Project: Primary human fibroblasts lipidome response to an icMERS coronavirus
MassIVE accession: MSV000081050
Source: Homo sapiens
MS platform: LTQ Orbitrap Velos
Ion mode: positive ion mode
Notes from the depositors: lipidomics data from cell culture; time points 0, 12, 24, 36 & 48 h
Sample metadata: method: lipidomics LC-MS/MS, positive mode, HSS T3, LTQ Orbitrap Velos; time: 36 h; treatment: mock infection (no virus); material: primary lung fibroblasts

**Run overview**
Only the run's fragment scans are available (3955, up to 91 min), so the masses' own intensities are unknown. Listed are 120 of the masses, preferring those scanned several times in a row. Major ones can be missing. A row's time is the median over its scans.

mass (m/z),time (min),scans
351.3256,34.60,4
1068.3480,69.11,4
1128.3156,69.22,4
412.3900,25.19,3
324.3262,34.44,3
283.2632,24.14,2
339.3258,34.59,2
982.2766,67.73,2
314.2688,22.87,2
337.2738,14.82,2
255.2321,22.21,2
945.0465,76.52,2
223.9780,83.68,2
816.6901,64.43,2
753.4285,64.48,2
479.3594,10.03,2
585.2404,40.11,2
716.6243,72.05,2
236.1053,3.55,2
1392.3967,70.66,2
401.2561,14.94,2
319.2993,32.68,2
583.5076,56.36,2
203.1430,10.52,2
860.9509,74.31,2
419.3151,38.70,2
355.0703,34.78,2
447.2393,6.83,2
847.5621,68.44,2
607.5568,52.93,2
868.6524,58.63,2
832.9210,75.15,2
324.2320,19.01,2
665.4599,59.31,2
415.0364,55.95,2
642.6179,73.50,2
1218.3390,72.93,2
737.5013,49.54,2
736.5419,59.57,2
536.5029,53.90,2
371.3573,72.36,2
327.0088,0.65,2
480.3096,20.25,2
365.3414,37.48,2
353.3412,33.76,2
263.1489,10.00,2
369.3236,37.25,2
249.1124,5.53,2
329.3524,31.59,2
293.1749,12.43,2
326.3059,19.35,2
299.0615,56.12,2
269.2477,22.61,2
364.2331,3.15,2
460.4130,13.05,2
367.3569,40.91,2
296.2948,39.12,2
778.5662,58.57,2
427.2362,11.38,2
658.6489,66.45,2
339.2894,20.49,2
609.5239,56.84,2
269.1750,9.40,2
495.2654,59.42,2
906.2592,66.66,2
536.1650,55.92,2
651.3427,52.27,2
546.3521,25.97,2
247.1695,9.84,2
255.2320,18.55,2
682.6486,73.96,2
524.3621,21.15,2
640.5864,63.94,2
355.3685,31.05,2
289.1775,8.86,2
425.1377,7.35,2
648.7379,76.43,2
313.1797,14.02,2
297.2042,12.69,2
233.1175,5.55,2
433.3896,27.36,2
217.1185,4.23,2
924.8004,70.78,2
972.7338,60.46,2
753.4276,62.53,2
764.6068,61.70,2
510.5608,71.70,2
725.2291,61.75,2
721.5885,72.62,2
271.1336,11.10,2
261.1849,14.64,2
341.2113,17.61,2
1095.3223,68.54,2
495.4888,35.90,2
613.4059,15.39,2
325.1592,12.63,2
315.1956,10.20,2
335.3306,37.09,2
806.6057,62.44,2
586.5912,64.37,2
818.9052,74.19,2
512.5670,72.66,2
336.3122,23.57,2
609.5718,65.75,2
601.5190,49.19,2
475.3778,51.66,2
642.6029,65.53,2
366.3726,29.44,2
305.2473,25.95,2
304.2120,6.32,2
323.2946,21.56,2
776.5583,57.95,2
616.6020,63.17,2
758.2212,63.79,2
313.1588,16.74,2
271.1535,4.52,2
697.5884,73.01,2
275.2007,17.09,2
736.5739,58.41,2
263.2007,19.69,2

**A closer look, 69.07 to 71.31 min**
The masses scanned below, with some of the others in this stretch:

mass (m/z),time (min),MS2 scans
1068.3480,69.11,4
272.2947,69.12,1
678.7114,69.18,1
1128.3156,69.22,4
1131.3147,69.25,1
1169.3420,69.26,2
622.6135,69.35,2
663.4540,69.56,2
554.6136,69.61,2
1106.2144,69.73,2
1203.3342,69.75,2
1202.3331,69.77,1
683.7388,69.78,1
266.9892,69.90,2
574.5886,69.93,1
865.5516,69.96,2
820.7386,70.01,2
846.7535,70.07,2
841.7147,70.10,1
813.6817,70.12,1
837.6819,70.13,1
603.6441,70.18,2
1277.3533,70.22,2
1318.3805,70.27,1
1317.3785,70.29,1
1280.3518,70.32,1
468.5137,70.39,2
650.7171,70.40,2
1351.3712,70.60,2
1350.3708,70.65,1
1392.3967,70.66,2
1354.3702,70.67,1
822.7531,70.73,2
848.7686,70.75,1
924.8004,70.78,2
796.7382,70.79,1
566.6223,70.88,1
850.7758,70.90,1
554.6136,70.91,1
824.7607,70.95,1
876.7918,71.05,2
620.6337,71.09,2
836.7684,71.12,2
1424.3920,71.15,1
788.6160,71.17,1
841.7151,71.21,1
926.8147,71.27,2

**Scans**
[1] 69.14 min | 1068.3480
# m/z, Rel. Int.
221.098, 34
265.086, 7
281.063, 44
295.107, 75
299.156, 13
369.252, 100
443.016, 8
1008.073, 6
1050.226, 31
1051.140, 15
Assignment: Reads as siloxane background ion. A better scan would help confirm this. (p = 0.93)

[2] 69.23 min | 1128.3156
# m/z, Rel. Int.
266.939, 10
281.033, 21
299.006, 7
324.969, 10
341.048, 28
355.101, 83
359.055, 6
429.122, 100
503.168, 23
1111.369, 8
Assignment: Reads as siloxane background ion. A better scan would help confirm this. (p = 0.93)

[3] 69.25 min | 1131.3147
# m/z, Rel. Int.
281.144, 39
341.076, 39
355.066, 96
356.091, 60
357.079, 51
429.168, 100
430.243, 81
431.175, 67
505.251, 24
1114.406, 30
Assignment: Reads as siloxane background ion. A better scan would help confirm this. (p = 0.93)

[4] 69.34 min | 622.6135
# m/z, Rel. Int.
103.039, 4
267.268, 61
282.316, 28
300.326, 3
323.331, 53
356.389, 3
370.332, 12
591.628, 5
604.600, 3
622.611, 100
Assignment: Ion formula probably C40H80NO3+. A better scan would help confirm this. (p = 0.71).
Peak formulas, by exact mass:
  622.611 = C40H80NO3+ (precursor)
  604.600 = C40H78NO2+
  370.332 = C22H44NO3+
  356.389 = C23H50NO+
  323.331 = C22H43O+
  300.326 = C19H42NO+
  282.316 = C19H40N+
  267.268 = C18H35O+
  103.039 = C4H7O3+

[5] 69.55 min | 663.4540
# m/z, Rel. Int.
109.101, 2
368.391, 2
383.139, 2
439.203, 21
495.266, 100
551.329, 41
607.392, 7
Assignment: [M+H]+, C42H63O4P, CC(C)(C)c1ccc(OP(=O)(Oc2ccc(C(C)(C)C)cc2C(C)(C)C)Oc2ccc(C(C)(C)C)cc2C(C)(C)C)c(C(C)(C)C)c1, Tris(2,4-di-tert-butylphenyl)phosphate [level 2]. Class: Organic acids and derivatives / Organic phosphoric acids and derivatives.
Peak formulas, by exact mass:
  607.392 = C38H56O4P+
  551.329 = C34H48O4P+
  495.266 = C30H40O4P+
  439.203 = C26H32O4P+
  383.139 = C22H24O4P+

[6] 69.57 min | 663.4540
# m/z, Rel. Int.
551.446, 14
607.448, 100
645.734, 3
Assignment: The ion is C42H64O4P+. A better scan would help confirm this. Much of the strong signal is not assigned to this ion.

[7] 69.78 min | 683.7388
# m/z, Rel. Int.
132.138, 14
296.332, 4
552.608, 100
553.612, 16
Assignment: Reads as inorganic or metal-containing ion. (p = 0.80)

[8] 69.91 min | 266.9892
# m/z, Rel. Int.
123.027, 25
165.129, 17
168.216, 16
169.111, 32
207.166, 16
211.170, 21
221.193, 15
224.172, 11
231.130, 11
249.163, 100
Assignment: Reads as inorganic or metal-containing ion. A better scan would help confirm this. (p = 0.78)

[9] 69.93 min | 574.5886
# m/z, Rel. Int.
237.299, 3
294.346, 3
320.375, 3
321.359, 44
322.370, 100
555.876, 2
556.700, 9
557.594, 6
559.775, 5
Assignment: Ion formula probably C37H77NNaO+. Another ion of the same compound would help confirm this.

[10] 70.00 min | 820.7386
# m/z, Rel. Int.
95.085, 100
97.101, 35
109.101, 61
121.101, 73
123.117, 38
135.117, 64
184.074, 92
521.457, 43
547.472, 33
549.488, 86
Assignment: [M+NH4]+ of TG 48:2, C51H94O6 (rule-based lipid annotation). Sum composition; the individual chains are not resolved.
Peak formulas, by exact mass:
  549.488 = C35H65O4+
  547.472 = C35H63O4+
  521.457 = C33H61O4+
  135.117 = C10H15+
  123.117 = C9H15+
  121.101 = C9H13+
  109.101 = C8H13+
  97.101 = C7H13+
  95.085 = C7H11+

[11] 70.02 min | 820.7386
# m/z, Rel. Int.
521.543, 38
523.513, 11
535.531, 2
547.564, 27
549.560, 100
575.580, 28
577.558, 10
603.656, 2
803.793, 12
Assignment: The ion is C51H98NO6+. A better scan would help confirm this.

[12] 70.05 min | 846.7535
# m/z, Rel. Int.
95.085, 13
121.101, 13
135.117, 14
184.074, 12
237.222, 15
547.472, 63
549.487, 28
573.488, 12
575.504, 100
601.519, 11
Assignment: [M+NH4]+ of TG 50:3, C53H96O6 (rule-based lipid annotation).
Peak formulas, by exact mass:
  601.519 = C39H69O4+
  575.504 = C37H67O4+
  573.488 = C37H65O4+
  549.487 = C35H65O4+
  547.472 = C35H63O4+
  237.222 = C16H29O+
  135.117 = C10H15+
  121.101 = C9H13+
  95.085 = C7H11+

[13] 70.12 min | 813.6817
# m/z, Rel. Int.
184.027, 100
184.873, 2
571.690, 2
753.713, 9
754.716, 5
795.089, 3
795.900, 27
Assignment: Ion formula probably C47H94N2O6P+. A better scan would help confirm this.

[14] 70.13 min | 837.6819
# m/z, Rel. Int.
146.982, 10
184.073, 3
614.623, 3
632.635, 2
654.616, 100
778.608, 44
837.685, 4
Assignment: Likely the lipid SM 42:1;O2 (C47H95N2O6P, [M+Na]+). (p = 0.83).
Peak formulas, by exact mass:
  837.685 = C47H95N2NaO6P+ (precursor)
  778.608 = C44H86NNaO6P+
  146.982 = C2H5NaO4P+

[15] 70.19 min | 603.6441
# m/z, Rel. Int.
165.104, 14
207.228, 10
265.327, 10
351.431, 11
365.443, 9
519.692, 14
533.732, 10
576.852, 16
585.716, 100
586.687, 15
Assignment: Ion formula probably C42H83O+. A better scan would help confirm this. Much of the strong signal is not assigned to this ion.

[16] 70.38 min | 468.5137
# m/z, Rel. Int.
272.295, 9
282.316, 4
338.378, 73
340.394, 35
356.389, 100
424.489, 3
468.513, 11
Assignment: C31H66NO+; most likely C31H66NO as [M]+. No structure assigned. (p = 0.84).
Peak formulas, by exact mass:
  468.513 = C31H66NO+ (precursor)
  356.389 = C23H50NO+
  340.394 = C23H50N+
  338.378 = C23H48N+
  272.295 = C17H38NO+

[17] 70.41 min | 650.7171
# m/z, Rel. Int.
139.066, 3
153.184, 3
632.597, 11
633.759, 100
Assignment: Reads as inorganic or metal-containing ion. A better scan would help confirm this. (p = 0.78)

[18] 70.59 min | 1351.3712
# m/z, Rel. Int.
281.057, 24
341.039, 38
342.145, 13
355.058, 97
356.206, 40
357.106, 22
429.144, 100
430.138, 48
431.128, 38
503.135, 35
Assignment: Reads as siloxane background ion. A better scan would help confirm this. (p = 0.93)

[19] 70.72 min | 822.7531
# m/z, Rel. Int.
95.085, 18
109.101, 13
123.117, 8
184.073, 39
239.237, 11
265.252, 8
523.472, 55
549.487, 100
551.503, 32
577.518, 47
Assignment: triacylglycerol; TG 48:1; C51H96O6; [M+NH4]+.
Peak formulas, by exact mass:
  577.518 = C37H69O4+
  551.503 = C35H67O4+
  549.487 = C35H65O4+
  523.472 = C33H63O4+
  265.252 = C18H33O+
  239.237 = C16H31O+
  123.117 = C9H15+
  109.101 = C8H13+
  95.085 = C7H11+

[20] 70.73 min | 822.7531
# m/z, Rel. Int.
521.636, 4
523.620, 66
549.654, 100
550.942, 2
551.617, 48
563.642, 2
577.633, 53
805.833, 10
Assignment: Ion formula probably C51H100NO6+.

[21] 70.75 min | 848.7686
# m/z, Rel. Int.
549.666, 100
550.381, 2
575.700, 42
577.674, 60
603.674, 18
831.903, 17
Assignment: Ion formula probably C53H102NO6+. A better scan would help confirm this.

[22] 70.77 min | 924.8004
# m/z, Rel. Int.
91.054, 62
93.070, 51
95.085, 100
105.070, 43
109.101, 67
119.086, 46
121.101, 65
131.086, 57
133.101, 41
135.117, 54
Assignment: C59H106NO6+; most likely C59H102O6 as [M+NH4]+. No structure assigned. (p = 1.00). Class: Glycerolipids.
Peak formulas, by exact mass:
  135.117 = C10H15+
  133.101 = C10H13+
  131.086 = C10H11+
  121.101 = C9H13+
  119.086 = C9H11+
  109.101 = C8H13+
  105.070 = C8H9+
  95.085 = C7H11+
  93.070 = C7H9+
  91.054 = C7H7+

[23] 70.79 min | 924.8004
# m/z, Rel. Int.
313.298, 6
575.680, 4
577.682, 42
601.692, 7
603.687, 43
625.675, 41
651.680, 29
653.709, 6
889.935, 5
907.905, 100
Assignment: Ion formula probably C59H106NO6+.

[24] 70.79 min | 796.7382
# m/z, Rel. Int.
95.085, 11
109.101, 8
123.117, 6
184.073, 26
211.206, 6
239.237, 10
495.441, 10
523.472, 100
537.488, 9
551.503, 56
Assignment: [M+NH4]+ of TG 46:0, C49H94O6 (rule-based lipid annotation).
Peak formulas, by exact mass:
  551.503 = C35H67O4+
  537.488 = C34H65O4+
  523.472 = C33H63O4+
  495.441 = C31H59O4+
  239.237 = C16H31O+
  211.206 = C14H27O+
  123.117 = C9H15+
  109.101 = C8H13+
  95.085 = C7H11+

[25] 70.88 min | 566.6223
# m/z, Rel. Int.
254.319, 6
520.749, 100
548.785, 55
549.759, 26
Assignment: The ion is C38H80NO+. A better scan would help confirm this.

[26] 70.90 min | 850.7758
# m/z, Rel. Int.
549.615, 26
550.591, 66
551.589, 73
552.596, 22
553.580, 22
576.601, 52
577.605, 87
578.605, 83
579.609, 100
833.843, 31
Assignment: Ion formula probably C53H102NO6+. The selected precursor is its M+2 isotope peak.

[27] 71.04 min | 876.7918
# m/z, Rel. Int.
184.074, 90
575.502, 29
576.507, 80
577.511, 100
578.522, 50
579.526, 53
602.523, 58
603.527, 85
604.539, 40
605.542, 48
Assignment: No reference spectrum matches. Formula: undetermined.

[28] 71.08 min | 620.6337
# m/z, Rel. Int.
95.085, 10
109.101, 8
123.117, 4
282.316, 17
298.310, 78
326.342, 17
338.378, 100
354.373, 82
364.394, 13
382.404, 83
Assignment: The ion is C41H82NO2+. (p = 0.97).
Peak formulas, by exact mass:
  382.404 = C25H52NO+
  364.394 = C25H50N+
  354.373 = C23H48NO+
  338.378 = C23H48N+
  326.342 = C21H44NO+
  298.310 = C19H40NO+
  282.316 = C19H40N+
  109.101 = C8H13+
  95.085 = C7H11+

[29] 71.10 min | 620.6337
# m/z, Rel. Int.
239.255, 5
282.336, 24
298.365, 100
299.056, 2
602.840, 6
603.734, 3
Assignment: The ion is C41H82NO2+. A better scan would help confirm this. Much of the strong signal is not assigned to this ion.

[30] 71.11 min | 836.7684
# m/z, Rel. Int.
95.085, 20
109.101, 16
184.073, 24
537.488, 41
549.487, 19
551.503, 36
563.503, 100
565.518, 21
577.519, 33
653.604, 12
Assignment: [M+NH4]+ of TG 49:1, C52H98O6 (rule-based lipid annotation).
Peak formulas, by exact mass:
  577.519 = C37H69O4+
  565.518 = C36H69O4+
  563.503 = C36H67O4+
  551.503 = C35H67O4+
  549.487 = C35H65O4+
  537.488 = C34H65O4+
  109.101 = C8H13+
  95.085 = C7H11+

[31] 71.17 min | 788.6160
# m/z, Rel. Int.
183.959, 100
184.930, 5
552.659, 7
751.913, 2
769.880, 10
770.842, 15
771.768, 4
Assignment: Ion formula probably C44H87NO8P+. Much of the strong signal is not assigned to this ion.

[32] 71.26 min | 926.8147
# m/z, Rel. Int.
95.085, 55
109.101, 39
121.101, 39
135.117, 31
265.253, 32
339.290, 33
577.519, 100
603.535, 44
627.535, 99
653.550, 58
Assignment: [M+NH4]+ of TG 56:5, C59H104O6 (rule-based lipid annotation).
Peak formulas, by exact mass:
  653.550 = C43H73O4+
  627.535 = C41H71O4+
  603.535 = C39H71O4+
  577.519 = C37H69O4+
  339.290 = C21H39O3+
  265.253 = C18H33O+
  135.117 = C10H15+
  121.101 = C9H13+
  109.101 = C8H13+
  95.085 = C7H11+

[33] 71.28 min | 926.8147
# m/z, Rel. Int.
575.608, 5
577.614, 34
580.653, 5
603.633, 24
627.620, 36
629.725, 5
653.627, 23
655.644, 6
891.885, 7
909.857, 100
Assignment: Ion formula probably C59H108NO6+.

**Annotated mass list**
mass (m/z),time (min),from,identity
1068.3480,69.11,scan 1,probably a siloxane background ion
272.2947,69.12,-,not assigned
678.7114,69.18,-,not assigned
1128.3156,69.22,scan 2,probably a siloxane background ion
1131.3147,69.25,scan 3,probably a siloxane background ion
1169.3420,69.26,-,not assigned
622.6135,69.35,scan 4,tentatively C40H80NO3+
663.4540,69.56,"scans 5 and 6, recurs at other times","putatively Tris(2,4-di-tert-butylphenyl)phosphate, C42H63O4P [M+H]+, usually a lab contaminant (perhaps background, or a peak's tail)"
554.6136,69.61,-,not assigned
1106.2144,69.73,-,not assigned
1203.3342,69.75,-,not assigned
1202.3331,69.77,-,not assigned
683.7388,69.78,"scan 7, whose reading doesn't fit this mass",not assigned
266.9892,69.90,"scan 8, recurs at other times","probably an inorganic or metal-containing ion (perhaps background, or a peak's tail)"
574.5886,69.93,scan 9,tentatively C37H77NNaO+
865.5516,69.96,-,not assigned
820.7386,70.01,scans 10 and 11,"TG 48:2, C51H94O6 [M+NH4]+"
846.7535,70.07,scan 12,"TG 50:3, C53H96O6 [M+NH4]+"
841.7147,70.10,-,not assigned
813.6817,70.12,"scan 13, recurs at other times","tentatively C47H94N2O6P+ (perhaps background, or a peak's tail)"
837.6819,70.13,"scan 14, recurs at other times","likely SM 42:1;O2, C47H95N2O6P [M+Na]+ (perhaps background, or a peak's tail)"
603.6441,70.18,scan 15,tentatively C42H83O+ (the spectrum may be mixed)
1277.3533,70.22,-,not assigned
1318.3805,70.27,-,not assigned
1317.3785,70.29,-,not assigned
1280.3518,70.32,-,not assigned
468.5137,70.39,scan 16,probably C31H66NO [M]+
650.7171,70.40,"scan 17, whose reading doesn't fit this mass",not assigned
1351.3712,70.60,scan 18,probably a siloxane background ion
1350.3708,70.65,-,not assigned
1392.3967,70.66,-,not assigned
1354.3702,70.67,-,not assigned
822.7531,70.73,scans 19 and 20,"TG 48:1, C51H96O6 [M+NH4]+"
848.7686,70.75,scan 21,tentatively C53H102NO6+
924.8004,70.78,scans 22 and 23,probably C59H102O6 [M+NH4]+
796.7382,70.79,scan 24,"TG 46:0, C49H94O6 [M+NH4]+"
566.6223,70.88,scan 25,probably C38H80NO+
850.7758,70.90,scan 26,perhaps an isotope peak of C53H102NO6+
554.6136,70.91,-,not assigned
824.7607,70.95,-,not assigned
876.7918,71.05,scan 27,not assigned
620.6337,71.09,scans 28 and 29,C41H82NO2+
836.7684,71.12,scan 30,"TG 49:1, C52H98O6 [M+NH4]+"
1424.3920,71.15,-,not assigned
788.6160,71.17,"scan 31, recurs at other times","tentatively C44H87NO8P+ (the spectrum may be mixed) (perhaps background, or a peak's tail)"
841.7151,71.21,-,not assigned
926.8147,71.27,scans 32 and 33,"TG 56:5, C59H104O6 [M+NH4]+"